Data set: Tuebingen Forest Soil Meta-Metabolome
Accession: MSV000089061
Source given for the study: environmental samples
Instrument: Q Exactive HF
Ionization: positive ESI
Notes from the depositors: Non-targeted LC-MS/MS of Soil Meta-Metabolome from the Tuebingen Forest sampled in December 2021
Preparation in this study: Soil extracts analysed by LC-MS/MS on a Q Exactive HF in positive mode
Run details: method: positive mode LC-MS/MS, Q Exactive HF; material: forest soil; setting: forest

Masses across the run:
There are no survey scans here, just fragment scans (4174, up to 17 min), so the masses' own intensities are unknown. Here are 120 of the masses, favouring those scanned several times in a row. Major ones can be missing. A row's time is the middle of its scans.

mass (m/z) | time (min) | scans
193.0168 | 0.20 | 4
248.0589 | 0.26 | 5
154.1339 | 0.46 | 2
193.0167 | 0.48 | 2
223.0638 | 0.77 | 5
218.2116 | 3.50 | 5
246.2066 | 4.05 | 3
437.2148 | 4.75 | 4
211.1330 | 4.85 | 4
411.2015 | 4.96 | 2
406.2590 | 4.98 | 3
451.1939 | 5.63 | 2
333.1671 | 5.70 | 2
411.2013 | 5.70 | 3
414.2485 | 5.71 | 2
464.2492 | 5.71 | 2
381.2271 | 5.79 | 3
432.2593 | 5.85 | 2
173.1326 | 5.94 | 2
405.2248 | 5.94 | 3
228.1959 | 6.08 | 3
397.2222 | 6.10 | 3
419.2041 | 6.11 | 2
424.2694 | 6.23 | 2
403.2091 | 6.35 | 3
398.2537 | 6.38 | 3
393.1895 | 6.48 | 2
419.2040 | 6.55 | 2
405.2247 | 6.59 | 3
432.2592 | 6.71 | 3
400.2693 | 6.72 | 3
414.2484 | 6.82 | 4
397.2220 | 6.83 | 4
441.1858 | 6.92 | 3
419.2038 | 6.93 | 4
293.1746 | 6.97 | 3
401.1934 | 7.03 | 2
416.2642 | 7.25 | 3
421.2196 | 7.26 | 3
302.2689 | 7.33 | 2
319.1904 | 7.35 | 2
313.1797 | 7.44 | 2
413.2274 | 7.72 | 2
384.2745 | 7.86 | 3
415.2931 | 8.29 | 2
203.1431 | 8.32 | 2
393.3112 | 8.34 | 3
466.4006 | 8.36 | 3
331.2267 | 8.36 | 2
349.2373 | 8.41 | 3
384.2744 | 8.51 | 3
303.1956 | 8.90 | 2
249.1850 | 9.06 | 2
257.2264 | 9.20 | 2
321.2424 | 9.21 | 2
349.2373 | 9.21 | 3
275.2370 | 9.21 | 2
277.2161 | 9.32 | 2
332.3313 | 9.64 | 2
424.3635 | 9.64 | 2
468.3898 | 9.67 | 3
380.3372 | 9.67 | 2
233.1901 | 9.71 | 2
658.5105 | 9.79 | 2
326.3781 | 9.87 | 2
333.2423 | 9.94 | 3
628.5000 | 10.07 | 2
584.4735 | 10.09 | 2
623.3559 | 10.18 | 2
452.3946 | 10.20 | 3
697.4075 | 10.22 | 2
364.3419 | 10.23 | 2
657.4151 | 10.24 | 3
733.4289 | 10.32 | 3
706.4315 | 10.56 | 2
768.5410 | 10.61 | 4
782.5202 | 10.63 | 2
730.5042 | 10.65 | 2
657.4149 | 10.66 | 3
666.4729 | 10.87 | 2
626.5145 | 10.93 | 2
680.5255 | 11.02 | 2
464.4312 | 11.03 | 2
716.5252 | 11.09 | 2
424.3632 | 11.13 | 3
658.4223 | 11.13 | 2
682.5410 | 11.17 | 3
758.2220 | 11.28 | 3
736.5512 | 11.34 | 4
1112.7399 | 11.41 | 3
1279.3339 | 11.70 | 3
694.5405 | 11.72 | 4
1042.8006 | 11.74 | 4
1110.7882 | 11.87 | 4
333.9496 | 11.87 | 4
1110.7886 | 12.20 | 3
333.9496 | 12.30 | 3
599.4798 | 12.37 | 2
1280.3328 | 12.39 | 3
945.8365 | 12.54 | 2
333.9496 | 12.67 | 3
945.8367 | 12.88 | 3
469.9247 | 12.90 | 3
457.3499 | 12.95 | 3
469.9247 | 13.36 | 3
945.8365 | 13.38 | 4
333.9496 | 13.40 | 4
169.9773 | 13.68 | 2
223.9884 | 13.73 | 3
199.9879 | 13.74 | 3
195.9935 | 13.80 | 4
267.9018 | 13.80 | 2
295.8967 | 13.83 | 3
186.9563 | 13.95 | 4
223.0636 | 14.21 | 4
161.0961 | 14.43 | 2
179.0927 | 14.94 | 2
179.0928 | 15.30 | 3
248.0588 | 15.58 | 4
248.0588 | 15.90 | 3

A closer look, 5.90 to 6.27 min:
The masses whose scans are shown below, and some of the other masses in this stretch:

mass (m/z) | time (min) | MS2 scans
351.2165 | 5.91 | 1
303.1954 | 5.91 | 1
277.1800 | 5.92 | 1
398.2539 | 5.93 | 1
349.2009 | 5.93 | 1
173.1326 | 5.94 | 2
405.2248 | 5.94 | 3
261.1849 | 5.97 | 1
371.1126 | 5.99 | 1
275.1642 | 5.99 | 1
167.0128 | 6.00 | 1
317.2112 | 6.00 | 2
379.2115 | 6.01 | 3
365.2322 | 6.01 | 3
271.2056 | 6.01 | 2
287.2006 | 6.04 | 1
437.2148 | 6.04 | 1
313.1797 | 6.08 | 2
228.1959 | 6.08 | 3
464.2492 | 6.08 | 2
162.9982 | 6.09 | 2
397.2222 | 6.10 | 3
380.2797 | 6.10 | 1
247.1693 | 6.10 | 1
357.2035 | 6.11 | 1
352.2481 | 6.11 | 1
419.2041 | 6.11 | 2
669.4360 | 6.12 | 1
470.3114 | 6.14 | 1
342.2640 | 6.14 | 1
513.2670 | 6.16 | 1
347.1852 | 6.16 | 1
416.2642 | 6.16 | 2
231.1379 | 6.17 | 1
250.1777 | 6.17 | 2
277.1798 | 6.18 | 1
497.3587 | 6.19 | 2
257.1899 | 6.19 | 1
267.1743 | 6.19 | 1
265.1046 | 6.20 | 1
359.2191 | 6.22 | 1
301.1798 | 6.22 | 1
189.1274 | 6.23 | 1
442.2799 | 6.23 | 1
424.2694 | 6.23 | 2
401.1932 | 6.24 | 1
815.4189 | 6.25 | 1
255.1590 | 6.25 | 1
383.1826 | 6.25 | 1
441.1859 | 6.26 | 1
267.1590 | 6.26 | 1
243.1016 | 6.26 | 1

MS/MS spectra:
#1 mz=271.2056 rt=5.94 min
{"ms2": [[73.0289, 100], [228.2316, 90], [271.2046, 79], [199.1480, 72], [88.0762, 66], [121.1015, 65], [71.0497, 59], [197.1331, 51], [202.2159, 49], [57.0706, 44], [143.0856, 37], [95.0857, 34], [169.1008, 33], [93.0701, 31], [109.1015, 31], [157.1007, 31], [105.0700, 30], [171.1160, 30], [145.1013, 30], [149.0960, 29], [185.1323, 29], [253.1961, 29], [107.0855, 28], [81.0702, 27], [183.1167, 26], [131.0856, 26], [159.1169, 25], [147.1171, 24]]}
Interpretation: Losses from the precursor: H2O to 253.1961. Small ions: 159.1169 C12H15+, 149.0960 C10H13O+, 147.1171 C11H15+, 145.1013 C11H13+, 143.0856 C11H11+, 131.0856 C10H11+, 109.1015 C8H13+, 107.0855 C8H11+, 105.0700 C8H9+, 95.0857 C7H11+, 93.0701 C7H9+, 81.0702 C6H9+, 71.0497 C4H7O+.

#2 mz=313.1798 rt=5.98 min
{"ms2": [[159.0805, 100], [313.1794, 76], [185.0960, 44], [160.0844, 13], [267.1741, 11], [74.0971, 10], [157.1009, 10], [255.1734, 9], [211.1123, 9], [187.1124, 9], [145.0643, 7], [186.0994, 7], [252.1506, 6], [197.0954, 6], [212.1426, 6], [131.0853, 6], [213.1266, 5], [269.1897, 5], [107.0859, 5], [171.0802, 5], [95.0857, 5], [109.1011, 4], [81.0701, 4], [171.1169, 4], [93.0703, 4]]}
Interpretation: Ion C20H25O3+, likely [M+H]+ of C20H24O3; structure open. (p = 0.78). Likely class: Prenol lipids.
Assigned peaks: 313.1794: C20H25O3+ precursor; 269.1897: C19H25O+ (loss of CO2); 267.1741: C19H23O+ (loss of CH2O2); 211.1123: C15H15O+ (loss of C5H10O2); 187.1124: C13H15O+ (loss of C7H10O2); 185.0960: C13H13O+ (loss of C7H12O2); 171.1169: C13H15+ (loss of C7H10O3); 171.0802: C12H11O+ (loss of C8H14O2); 159.0805: C11H11O+ (loss of C9H14O2); 157.1009: C12H13+ (loss of C8H12O3); 145.0643: C10H9O+ (loss of C10H16O2); 131.0853: C10H11+ (loss of C10H14O3); 109.1011: C8H13+; 107.0859: C8H11+; 95.0857: C7H11+; 93.0703: C7H9+; 81.0701: C6H9+
Possible structures (probability): C=C(C)c1ccc2c(c1)C(=O)CC1C(C)(C(=O)O)CCCC21C as [M+H]+ (in silico), p=9%; 15-Hydroxy-7-oxodehydroabietic acid, CC(C)(O)c1ccc2c(c1)C(=O)CC1C(C)(C(=O)O)CCCC21C as [M+H-H2O]+, p=8%; other, p=83%

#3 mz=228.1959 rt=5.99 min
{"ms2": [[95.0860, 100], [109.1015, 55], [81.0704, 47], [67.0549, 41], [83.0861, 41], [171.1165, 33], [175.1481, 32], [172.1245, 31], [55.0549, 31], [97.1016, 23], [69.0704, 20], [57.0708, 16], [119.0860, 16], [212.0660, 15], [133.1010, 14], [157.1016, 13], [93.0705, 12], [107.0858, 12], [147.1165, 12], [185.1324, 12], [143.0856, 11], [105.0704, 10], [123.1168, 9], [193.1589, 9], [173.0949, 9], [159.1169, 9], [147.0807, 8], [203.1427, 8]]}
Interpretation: Composition C13H26NO2+; not identified further. (p = 1.00).
Assigned peaks: 193.1589: C13H21O+ (loss of H2O + NH3); 175.1481: C13H19+ (loss of 2 H2O + NH3); 147.1165: C11H15+; 123.1168: C9H15+ (loss of C4H11NO2); 119.0860: C9H11+; 109.1015: C8H13+ (loss of C5H13NO2); 107.0858: C8H11+; 105.0704: C8H9+; 97.1016: C7H13+ (loss of C6H13NO2); 95.0860: C7H11+ (loss of C6H15NO2); 93.0705: C7H9+; 83.0861: C6H11+ (loss of C7H15NO2); 81.0704: C6H9+ (loss of C7H17NO2); 69.0704: C5H9+ (loss of C8H17NO2); 67.0549: C5H7+ (loss of C8H19NO2); 57.0708: C4H9+ (loss of C9H17NO2); 55.0549: C4H7+ (loss of C9H19NO2)

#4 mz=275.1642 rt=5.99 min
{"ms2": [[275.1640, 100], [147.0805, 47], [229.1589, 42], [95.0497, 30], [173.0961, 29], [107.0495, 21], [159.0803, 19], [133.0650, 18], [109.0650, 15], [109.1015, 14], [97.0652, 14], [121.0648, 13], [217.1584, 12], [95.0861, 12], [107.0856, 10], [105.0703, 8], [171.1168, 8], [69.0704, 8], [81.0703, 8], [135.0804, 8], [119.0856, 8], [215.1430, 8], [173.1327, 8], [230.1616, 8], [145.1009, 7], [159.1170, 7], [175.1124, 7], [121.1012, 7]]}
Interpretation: Ion C17H23O3+, likely [M+H]+ of C17H22O3; structure open. (p = 0.95).
Assigned peaks: 275.1640: C17H23O3+ precursor; 229.1589: C16H21O+ (loss of CH2O2); 217.1584: C15H21O+ (loss of C2H2O2); 215.1430: C15H19O+ (loss of C2H4O2); 175.1124: C12H15O+ (loss of C5H8O2); 173.1327: C13H17+ (loss of C4H6O3); 173.0961: C12H13O+ (loss of C5H10O2); 171.1168: C13H15+ (loss of C4H8O3); 159.1170: C12H15+ (loss of C5H8O3); 159.0803: C11H11O+ (loss of C6H12O2); 147.0805: C10H11O+ (loss of C7H12O2); 145.1009: C11H13+ (loss of C6H10O3); 135.0804: C9H11O+ (loss of C8H12O2); 133.0650: C9H9O+ (loss of C8H14O2); 121.0648: C8H9O+ (loss of C9H14O2); 119.0856: C9H11+ (loss of C8H12O3); 109.1015: C8H13+ (loss of C9H10O3); 109.0650: C7H9O+ (loss of C10H14O2); 107.0856: C8H11+ (loss of C9H12O3); 107.0495: C7H7O+ (loss of C10H16O2); 105.0703: C8H9+ (loss of C9H14O3); 97.0652: C6H9O+ (loss of C11H14O2); 95.0861: C7H11+ (loss of C10H12O3); 95.0497: C6H7O+ (loss of C11H16O2); 81.0703: C6H9+ (loss of C11H14O3); 69.0704: C5H9+
Possible structures for C17H22O3 [M+H]+ (probability): Podocarpic acid, CC1(C(=O)O)CCCC2(C)c3cc(O)ccc3CCC12, p=29%; CC1(C(=O)O)CCCC2(C)C3C=CC(=O)C=C3CCC12 (in silico), p=3%; other, p=68%

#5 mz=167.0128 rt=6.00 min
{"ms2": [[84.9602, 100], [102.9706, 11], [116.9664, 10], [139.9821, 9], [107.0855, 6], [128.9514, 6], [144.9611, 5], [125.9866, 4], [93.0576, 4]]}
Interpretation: Likely inorganic or metal-containing ion. (p = 0.80)

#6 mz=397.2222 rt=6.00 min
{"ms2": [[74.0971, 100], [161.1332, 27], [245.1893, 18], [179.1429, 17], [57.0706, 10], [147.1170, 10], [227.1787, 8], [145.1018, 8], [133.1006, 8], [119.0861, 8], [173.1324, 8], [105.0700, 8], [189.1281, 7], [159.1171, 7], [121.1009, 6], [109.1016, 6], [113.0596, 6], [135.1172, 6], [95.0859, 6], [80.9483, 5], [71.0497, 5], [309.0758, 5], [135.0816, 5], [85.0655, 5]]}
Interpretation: Best ion formula, uncertain: C21H33O7+. Another ion of the same compound would help confirm this. Some main peaks are unassigned, so the spectrum may be mixed.

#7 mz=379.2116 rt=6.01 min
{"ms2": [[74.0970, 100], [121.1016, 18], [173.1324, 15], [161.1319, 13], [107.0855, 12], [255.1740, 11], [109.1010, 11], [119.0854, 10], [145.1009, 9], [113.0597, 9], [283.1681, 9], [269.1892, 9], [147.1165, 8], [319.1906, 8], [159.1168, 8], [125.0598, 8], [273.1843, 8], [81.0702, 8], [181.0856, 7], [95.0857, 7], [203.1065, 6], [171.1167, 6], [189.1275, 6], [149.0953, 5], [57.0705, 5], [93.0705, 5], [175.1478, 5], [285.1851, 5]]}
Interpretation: Ion C21H31O6+, likely [M+H]+ of C21H30O6; structure open. Some main peaks are unassigned, so the spectrum may be mixed.

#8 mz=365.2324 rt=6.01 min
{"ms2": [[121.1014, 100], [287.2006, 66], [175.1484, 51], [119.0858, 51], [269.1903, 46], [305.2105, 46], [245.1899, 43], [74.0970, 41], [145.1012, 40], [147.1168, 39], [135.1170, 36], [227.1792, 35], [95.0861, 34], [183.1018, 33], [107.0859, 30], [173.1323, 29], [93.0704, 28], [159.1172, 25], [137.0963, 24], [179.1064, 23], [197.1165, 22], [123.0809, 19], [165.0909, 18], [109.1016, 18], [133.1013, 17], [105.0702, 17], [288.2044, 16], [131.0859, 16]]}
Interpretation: Ion C21H33O5+, likely [M+H]+ of C21H32O5; structure open. (p = 0.82).
Assigned peaks: 287.2006: C19H27O2+ (loss of C2H6O3); 269.1903: C19H25O+; 245.1899: C17H25O+ (loss of C4H8O4); 227.1792: C17H23+ (loss of C4H10O5); 183.1018: C10H15O3+ (loss of C11H18O2); 179.1064: C11H15O2+ (loss of C10H18O3); 175.1484: C13H19+ (loss of C8H14O5); 173.1323: C13H17+ (loss of C8H16O5); 165.0909: C10H13O2+; 159.1172: C12H15+; 147.1168: C11H15+; 145.1012: C11H13+; 137.0963: C9H13O+; 135.1170: C10H15+; 131.0859: C10H11+; 123.0809: C8H11O+; 119.0858: C9H11+; 109.1016: C8H13+; 107.0859: C8H11+; 105.0702: C8H9+; 95.0861: C7H11+; 93.0704: C7H9+

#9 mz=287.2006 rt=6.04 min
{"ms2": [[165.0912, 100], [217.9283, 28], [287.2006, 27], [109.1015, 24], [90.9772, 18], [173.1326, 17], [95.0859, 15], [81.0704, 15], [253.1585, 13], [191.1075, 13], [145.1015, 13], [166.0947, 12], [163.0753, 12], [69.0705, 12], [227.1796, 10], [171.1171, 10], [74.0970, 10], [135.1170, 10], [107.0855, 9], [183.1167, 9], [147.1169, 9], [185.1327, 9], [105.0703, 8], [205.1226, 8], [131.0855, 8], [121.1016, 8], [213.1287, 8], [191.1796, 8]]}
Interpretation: Composition C19H27O2+; not identified further. (p = 1.00).
Assigned peaks: 287.2006: C19H27O2+ precursor; 253.1585: C18H21O+; 227.1796: C17H23+ (loss of C2H4O2); 213.1287: C15H17O+ (loss of C4H10O); 205.1226: C13H17O2+ (loss of C6H10); 191.1796: C14H23+ (loss of C5H4O2); 191.1075: C12H15O2+ (loss of C7H12); 185.1327: C14H17+ (loss of C5H10O2); 183.1167: C14H15+ (loss of C5H12O2); 173.1326: C13H17+ (loss of C6H10O2); 171.1171: C13H15+ (loss of C6H12O2); 165.0912: C10H13O2+ (loss of C9H14); 163.0753: C10H11O2+ (loss of C9H16); 147.1169: C11H15+ (loss of C8H12O2); 145.1015: C11H13+ (loss of C8H14O2); 135.1170: C10H15+ (loss of C9H12O2); 131.0855: C10H11+ (loss of C9H16O2); 109.1015: C8H13+ (loss of C11H14O2); 107.0855: C8H11+ (loss of C11H16O2); 105.0703: C8H9+ (loss of C11H18O2); 95.0859: C7H11+ (loss of C12H16O2); 81.0704: C6H9+; 69.0705: C5H9+

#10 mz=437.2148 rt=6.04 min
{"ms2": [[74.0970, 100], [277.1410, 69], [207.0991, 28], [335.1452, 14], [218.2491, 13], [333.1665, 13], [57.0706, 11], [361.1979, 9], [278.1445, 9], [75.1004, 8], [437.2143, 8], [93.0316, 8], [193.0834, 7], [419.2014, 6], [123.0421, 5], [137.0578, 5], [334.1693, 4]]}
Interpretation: Best ion formula, uncertain: C21H34NaO8+. Another ion of the same compound would help confirm this.

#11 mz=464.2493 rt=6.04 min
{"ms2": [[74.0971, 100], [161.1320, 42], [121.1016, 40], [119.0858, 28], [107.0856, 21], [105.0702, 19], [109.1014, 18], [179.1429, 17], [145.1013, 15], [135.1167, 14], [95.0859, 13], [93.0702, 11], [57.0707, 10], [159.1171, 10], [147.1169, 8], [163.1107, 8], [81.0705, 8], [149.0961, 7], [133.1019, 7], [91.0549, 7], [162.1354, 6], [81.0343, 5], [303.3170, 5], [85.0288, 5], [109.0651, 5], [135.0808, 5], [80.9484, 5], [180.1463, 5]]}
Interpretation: Best ion formula, uncertain: C21H38NO10+. (p = 0.79).
Assigned peaks: 179.1429: C12H19O+; 161.1320: C12H17+; 159.1171: C12H15+; 149.0961: C10H13O+; 147.1169: C11H15+; 145.1013: C11H13+; 135.1167: C10H15+; 135.0808: C9H11O+; 119.0858: C9H11+; 109.1014: C8H13+; 109.0651: C7H9O+; 107.0856: C8H11+; 105.0702: C8H9+; 95.0859: C7H11+; 93.0702: C7H9+; 91.0549: C7H7+; 85.0288: C4H5O2+; 81.0705: C6H9+; 81.0343: C5H5O+; 57.0707: C4H9+

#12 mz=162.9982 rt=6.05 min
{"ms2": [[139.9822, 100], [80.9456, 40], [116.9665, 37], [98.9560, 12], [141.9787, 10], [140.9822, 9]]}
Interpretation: Likely inorganic or metal-containing ion. (p = 0.80)

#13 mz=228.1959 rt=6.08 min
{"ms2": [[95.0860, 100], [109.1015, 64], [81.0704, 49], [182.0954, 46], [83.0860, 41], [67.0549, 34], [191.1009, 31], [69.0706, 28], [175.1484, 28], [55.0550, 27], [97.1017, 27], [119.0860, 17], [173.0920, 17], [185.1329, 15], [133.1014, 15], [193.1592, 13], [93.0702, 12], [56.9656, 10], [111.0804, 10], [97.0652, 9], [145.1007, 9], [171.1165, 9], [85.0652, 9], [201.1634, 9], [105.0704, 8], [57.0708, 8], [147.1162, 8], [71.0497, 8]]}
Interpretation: Composition C13H26NO2+; not identified further. (p = 1.00).
Assigned peaks: 193.1592: C13H21O+ (loss of H2O + NH3); 175.1484: C13H19+ (loss of 2 H2O + NH3); 147.1162: C11H15+; 119.0860: C9H11+; 111.0804: C7H11O+ (loss of C6H15NO); 109.1015: C8H13+ (loss of C5H13NO2); 105.0704: C8H9+; 97.1017: C7H13+ (loss of C6H13NO2); 97.0652: C6H9O+ (loss of C7H17NO); 95.0860: C7H11+ (loss of C6H15NO2); 93.0702: C7H9+; 85.0652: C5H9O+ (loss of C8H17NO); 83.0860: C6H11+ (loss of C7H15NO2); 81.0704: C6H9+ (loss of C7H17NO2); 71.0497: C4H7O+ (loss of C9H19NO); 69.0706: C5H9+ (loss of C8H17NO2); 67.0549: C5H7+ (loss of C8H19NO2); 57.0708: C4H9+ (loss of C9H17NO2); 55.0550: C4H7+ (loss of C9H19NO2)

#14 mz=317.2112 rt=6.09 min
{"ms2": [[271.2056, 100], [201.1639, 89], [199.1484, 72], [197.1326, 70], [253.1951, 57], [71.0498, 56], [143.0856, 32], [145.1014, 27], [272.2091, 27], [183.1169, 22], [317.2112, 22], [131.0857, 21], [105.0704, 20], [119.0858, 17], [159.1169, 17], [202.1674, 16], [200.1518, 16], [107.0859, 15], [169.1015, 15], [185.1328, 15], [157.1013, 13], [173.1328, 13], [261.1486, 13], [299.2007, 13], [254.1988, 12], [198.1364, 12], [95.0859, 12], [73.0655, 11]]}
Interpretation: Composition C20H29O3+; not identified further. (p = 1.00).
Assigned peaks: 317.2112: C20H29O3+ precursor; 299.2007: C20H27O2+ (loss of H2O); 271.2056: C19H27O+ (loss of CH2O2); 261.1486: C16H21O3+ (loss of C4H8); 253.1951: C19H25+ (loss of CH2O2 + H2O); 201.1639: C15H21+ (loss of C5H8O3); 199.1484: C15H19+ (loss of C5H10O3); 197.1326: C15H17+ (loss of C5H12O3); 185.1328: C14H17+ (loss of C6H12O3); 183.1169: C14H15+ (loss of C6H14O3); 173.1328: C13H17+ (loss of C7H12O3); 169.1015: C13H13+ (loss of C7H16O3); 159.1169: C12H15+ (loss of C8H14O3); 157.1013: C12H13+ (loss of C8H16O3); 145.1014: C11H13+ (loss of C9H16O3); 143.0856: C11H11+ (loss of C9H18O3); 131.0857: C10H11+ (loss of C10H18O3); 119.0858: C9H11+ (loss of C11H18O3); 107.0859: C8H11+; 105.0704: C8H9+; 95.0859: C7H11+; 73.0655: C4H9O+; 71.0498: C4H7O+

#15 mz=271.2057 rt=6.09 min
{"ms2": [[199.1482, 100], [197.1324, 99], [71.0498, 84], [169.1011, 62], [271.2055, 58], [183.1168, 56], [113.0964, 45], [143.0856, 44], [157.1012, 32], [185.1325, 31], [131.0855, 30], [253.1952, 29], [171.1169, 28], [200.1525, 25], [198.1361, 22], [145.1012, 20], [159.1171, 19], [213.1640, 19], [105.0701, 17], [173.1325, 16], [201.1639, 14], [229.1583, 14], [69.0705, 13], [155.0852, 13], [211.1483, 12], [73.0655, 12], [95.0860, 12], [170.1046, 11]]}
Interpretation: Composition C19H27O+; not identified further. (p = 1.00).
Assigned peaks: 271.2055: C19H27O+ precursor; 253.1952: C19H25+ (loss of H2O); 229.1583: C16H21O+ (loss of C3H6); 213.1640: C16H21+ (loss of C3H6O); 211.1483: C16H19+ (loss of C3H8O); 201.1639: C15H21+ (loss of C4H6O); 199.1482: C15H19+ (loss of C4H8O); 197.1324: C15H17+ (loss of C4H10O); 185.1325: C14H17+ (loss of C5H10O); 183.1168: C14H15+ (loss of C5H12O); 173.1325: C13H17+ (loss of C6H10O); 171.1169: C13H15+ (loss of C6H12O); 169.1011: C13H13+ (loss of C6H14O); 159.1171: C12H15+ (loss of C7H12O); 157.1012: C12H13+ (loss of C7H14O); 155.0852: C12H11+ (loss of C7H16O); 145.1012: C11H13+ (loss of C8H14O); 143.0856: C11H11+ (loss of C8H16O); 131.0855: C10H11+ (loss of C9H16O); 113.0964: C7H13O+ (loss of C12H14); 105.0701: C8H9+ (loss of C11H18O); 95.0860: C7H11+ (loss of C12H16O); 73.0655: C4H9O+ (loss of C15H18); 71.0498: C4H7O+; 69.0705: C5H9+

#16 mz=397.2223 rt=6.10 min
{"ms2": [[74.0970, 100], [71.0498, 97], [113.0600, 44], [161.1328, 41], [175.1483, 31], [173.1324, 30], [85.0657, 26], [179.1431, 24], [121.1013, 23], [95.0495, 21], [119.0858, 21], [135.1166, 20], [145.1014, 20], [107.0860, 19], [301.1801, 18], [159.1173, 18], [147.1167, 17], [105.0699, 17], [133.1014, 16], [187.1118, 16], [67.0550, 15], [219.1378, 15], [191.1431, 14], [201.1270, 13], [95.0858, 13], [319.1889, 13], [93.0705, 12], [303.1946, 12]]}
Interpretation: Best ion formula, uncertain: C21H33O7+. The call may need more than this one scan. (p = 0.64).
Assigned peaks: 301.1801: C19H25O3+; 219.1378: C14H19O2+ (loss of C7H14O5); 201.1270: C14H17O+ (loss of C7H16O6); 191.1431: C13H19O+; 187.1118: C13H15O+; 179.1431: C12H19O+; 175.1483: C13H19+; 173.1324: C13H17+; 161.1328: C12H17+; 159.1173: C12H15+; 147.1167: C11H15+; 145.1014: C11H13+; 135.1166: C10H15+; 119.0858: C9H11+; 113.0600: C6H9O2+; 107.0860: C8H11+; 105.0699: C8H9+; 95.0858: C7H11+; 95.0495: C6H7O+; 93.0705: C7H9+; 85.0657: C5H9O+; 71.0498: C4H7O+; 67.0550: C5H7+

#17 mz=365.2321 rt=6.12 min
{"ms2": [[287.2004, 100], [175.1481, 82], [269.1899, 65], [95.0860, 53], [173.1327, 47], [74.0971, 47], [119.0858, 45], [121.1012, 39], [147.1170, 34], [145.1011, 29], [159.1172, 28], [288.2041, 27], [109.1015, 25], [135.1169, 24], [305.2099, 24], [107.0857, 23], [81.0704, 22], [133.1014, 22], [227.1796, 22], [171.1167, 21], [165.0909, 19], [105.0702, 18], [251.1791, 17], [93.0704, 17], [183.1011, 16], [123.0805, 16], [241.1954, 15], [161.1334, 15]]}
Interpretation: Ion C21H33O5+, likely [M+H]+ of C21H32O5; structure open. (p = 0.84).
Assigned peaks: 287.2004: C19H27O2+ (loss of C2H6O3); 269.1899: C19H25O+; 251.1791: C19H23+; 241.1954: C18H25+ (loss of C3H8O5); 227.1796: C17H23+ (loss of C4H10O5); 183.1011: C10H15O3+ (loss of C11H18O2); 175.1481: C13H19+ (loss of C8H14O5); 173.1327: C13H17+ (loss of C8H16O5); 171.1167: C13H15+ (loss of C8H18O5); 165.0909: C10H13O2+; 161.1334: C12H17+; 159.1172: C12H15+; 147.1170: C11H15+; 145.1011: C11H13+; 135.1169: C10H15+; 123.0805: C8H11O+; 119.0858: C9H11+; 109.1015: C8H13+; 107.0857: C8H11+; 105.0702: C8H9+; 95.0860: C7H11+; 93.0704: C7H9+; 81.0704: C6H9+

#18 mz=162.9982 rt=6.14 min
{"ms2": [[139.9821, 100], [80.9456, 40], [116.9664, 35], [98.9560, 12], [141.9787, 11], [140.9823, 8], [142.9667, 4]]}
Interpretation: Likely inorganic or metal-containing ion. (p = 0.80)

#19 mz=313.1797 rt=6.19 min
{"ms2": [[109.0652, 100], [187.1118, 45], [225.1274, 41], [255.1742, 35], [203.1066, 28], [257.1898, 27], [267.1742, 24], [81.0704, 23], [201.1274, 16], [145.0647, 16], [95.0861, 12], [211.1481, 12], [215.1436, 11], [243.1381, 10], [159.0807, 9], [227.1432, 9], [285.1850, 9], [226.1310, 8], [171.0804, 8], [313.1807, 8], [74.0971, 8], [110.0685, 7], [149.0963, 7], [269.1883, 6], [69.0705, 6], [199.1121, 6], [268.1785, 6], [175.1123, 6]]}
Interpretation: Composition C20H25O3+; not identified further. (p = 1.00).
Assigned peaks: 313.1807: C20H25O3+ precursor; 285.1850: C19H25O2+ (loss of CO); 267.1742: C19H23O+ (loss of CH2O2); 257.1898: C18H25O+ (loss of C2O2); 255.1742: C18H23O+ (loss of C2H2O2); 243.1381: C16H19O2+ (loss of C4H6O); 227.1432: C16H19O+ (loss of C4H6O2); 225.1274: C16H17O+ (loss of C4H8O2); 215.1436: C15H19O+ (loss of C5H6O2); 211.1481: C16H19+ (loss of C4H6O3); 203.1066: C13H15O2+ (loss of C7H10O); 201.1274: C14H17O+ (loss of C6H8O2); 199.1121: C14H15O+ (loss of C6H10O2); 187.1118: C13H15O+ (loss of C7H10O2); 175.1123: C12H15O+ (loss of C8H10O2); 171.0804: C12H11O+ (loss of C8H14O2); 159.0807: C11H11O+ (loss of C9H14O2); 149.0963: C10H13O+ (loss of C10H12O2); 145.0647: C10H9O+ (loss of C10H16O2); 109.0652: C7H9O+; 95.0861: C7H11+; 81.0704: C6H9+; 69.0705: C5H9+

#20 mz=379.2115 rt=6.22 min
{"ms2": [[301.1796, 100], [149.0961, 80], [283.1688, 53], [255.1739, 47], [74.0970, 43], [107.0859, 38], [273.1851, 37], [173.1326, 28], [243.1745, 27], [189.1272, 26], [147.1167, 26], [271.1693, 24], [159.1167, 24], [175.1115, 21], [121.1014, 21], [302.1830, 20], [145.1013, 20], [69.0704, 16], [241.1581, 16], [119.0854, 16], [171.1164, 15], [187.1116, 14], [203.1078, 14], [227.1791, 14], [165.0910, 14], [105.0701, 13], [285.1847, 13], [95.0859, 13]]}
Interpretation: Ion C21H31O6+, likely [M+H]+ of C21H30O6; structure open. (p = 0.91).
Assigned peaks: 301.1796: C19H25O3+ (loss of C2H6O3); 285.1847: C19H25O2+ (loss of C2H6O4); 273.1851: C18H25O2+ (loss of C3H6O4); 271.1693: C18H23O2+ (loss of C3H8O4); 255.1739: C18H23O+ (loss of C3H8O5); 243.1745: C17H23O+ (loss of C4H8O5); 227.1791: C17H23+ (loss of C4H8O6); 203.1078: C13H15O2+ (loss of C8H16O4); 189.1272: C13H17O+ (loss of C8H14O5); 187.1116: C13H15O+ (loss of C8H16O5); 175.1115: C12H15O+; 173.1326: C13H17+; 171.1164: C13H15+; 165.0910: C10H13O2+; 159.1167: C12H15+; 149.0961: C10H13O+; 147.1167: C11H15+; 145.1013: C11H13+; 119.0854: C9H11+; 107.0859: C8H11+; 105.0701: C8H9+; 95.0859: C7H11+; 69.0704: C5H9+
Possible structures for C21H30O6 [M+H]+ (probability): methylmitrekaurenate, C=C1CC2(C(=O)O)CC1CCC2C1(C)CCCC(C)(C(=O)OC)C1C(=O)O, p=7%; COC(=O)C1(C)CCCC2(C)C3CCC(=CC(=O)O)C(C)C3C(O)C(=O)C12, p=3%; other, p=90%

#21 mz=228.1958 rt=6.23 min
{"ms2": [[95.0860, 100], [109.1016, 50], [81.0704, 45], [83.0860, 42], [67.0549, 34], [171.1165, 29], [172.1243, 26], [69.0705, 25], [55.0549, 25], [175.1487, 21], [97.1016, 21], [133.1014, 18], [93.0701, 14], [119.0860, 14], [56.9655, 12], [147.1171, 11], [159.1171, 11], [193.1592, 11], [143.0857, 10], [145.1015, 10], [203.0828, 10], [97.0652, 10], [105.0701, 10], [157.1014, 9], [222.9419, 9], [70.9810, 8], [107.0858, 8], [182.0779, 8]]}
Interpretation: Composition C13H26NO2+; not identified further. (p = 1.00).
Assigned peaks: 193.1592: C13H21O+ (loss of H2O + NH3); 175.1487: C13H19+ (loss of 2 H2O + NH3); 147.1171: C11H15+; 119.0860: C9H11+; 109.1016: C8H13+ (loss of C5H13NO2); 107.0858: C8H11+; 105.0701: C8H9+; 97.1016: C7H13+ (loss of C6H13NO2); 97.0652: C6H9O+ (loss of C7H17NO); 95.0860: C7H11+ (loss of C6H15NO2); 93.0701: C7H9+; 83.0860: C6H11+ (loss of C7H15NO2); 81.0704: C6H9+ (loss of C7H17NO2); 69.0705: C5H9+ (loss of C8H17NO2); 67.0549: C5H7+ (loss of C8H19NO2); 55.0549: C4H7+ (loss of C9H19NO2)

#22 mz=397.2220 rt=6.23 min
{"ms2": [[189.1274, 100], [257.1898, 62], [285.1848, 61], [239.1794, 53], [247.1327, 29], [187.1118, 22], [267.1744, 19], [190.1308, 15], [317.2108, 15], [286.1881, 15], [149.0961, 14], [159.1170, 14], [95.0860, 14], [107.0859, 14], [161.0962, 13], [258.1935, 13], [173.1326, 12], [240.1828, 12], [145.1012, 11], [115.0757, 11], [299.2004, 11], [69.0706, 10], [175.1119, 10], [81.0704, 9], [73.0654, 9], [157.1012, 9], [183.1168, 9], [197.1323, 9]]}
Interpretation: Composition C21H33O7+; not identified further. Another ion of the same compound would help confirm this. (p = 0.95).
Assigned peaks: 317.2108: C20H29O3+ (loss of CH4O4); 299.2004: C20H27O2+; 285.1848: C19H25O2+; 267.1744: C19H23O+; 257.1898: C18H25O+ (loss of C3H8O6); 247.1327: C15H19O3+ (loss of C6H14O4); 239.1794: C18H23+; 197.1323: C15H17+; 189.1274: C13H17O+; 187.1118: C13H15O+; 183.1168: C14H15+; 175.1119: C12H15O+; 173.1326: C13H17+; 161.0962: C11H13O+; 159.1170: C12H15+; 157.1012: C12H13+; 149.0961: C10H13O+; 145.1012: C11H13+; 115.0757: C6H11O2+; 107.0859: C8H11+; 95.0860: C7H11+; 81.0704: C6H9+; 73.0654: C4H9O+; 69.0706: C5H9+

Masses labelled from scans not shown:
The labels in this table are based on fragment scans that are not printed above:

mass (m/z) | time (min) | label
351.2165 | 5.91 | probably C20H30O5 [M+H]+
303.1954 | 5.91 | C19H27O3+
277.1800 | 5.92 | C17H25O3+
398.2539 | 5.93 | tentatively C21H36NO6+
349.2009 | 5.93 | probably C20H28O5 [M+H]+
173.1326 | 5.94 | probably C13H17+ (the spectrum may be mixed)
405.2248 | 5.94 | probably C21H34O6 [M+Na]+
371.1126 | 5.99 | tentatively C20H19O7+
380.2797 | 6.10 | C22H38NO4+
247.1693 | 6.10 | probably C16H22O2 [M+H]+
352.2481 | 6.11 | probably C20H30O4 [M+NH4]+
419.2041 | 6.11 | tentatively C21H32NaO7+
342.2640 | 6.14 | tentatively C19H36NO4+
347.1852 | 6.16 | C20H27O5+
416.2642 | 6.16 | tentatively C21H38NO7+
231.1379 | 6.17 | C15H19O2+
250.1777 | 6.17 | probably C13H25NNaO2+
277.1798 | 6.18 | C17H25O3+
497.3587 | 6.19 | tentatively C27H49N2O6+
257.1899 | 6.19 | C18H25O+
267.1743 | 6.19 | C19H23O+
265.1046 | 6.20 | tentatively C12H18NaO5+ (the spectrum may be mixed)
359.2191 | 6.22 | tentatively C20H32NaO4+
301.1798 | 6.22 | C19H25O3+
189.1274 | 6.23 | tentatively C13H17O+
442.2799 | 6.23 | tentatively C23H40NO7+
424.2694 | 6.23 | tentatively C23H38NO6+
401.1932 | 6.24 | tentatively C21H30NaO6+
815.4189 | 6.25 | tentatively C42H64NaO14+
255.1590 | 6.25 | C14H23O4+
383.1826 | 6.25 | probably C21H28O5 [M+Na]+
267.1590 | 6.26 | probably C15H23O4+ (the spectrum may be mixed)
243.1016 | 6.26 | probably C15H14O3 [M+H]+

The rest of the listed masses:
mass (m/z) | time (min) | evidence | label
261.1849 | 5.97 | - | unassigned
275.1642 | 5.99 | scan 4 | probably C17H22O3 [M+H]+
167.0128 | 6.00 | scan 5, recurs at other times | probably an inorganic or metal-containing ion (perhaps background, or a peak's tail)
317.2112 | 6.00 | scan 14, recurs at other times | C20H29O3+ (perhaps background, or a peak's tail)
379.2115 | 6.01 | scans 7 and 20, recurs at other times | probably C21H30O6 [M+H]+ (the spectrum may be mixed) (perhaps background, or a peak's tail)
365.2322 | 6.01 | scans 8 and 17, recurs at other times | probably C21H32O5 [M+H]+ (perhaps background, or a peak's tail)
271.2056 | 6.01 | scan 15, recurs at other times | C19H27O+ (perhaps background, or a peak's tail)
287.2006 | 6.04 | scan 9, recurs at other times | C19H27O2+ (perhaps background, or a peak's tail)
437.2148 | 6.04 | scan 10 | tentatively C21H34NaO8+
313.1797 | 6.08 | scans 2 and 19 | probably C20H24O3 [M+H]+
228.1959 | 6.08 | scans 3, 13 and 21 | C13H26NO2+
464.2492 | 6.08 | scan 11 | tentatively C21H38NO10+
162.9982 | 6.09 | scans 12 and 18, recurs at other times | probably an inorganic or metal-containing ion (perhaps background, or a peak's tail)
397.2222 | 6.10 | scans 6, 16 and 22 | tentatively C21H33O7+ (the spectrum may be mixed)
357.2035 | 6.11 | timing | probably [M+Na]+ of the molecule that gives 352.2481 (C20H30O4)
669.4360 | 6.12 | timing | probably [2M+H]+ of the molecule that gives 352.2481 (C20H30O4)
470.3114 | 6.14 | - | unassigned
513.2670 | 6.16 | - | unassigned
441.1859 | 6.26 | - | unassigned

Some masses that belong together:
- At 6.11 min, 3 masses probably come from one molecule, C20H30O4: 352.2481 [M+NH4]+, 357.2035 [M+Na]+ and 669.4360 [2M+H]+.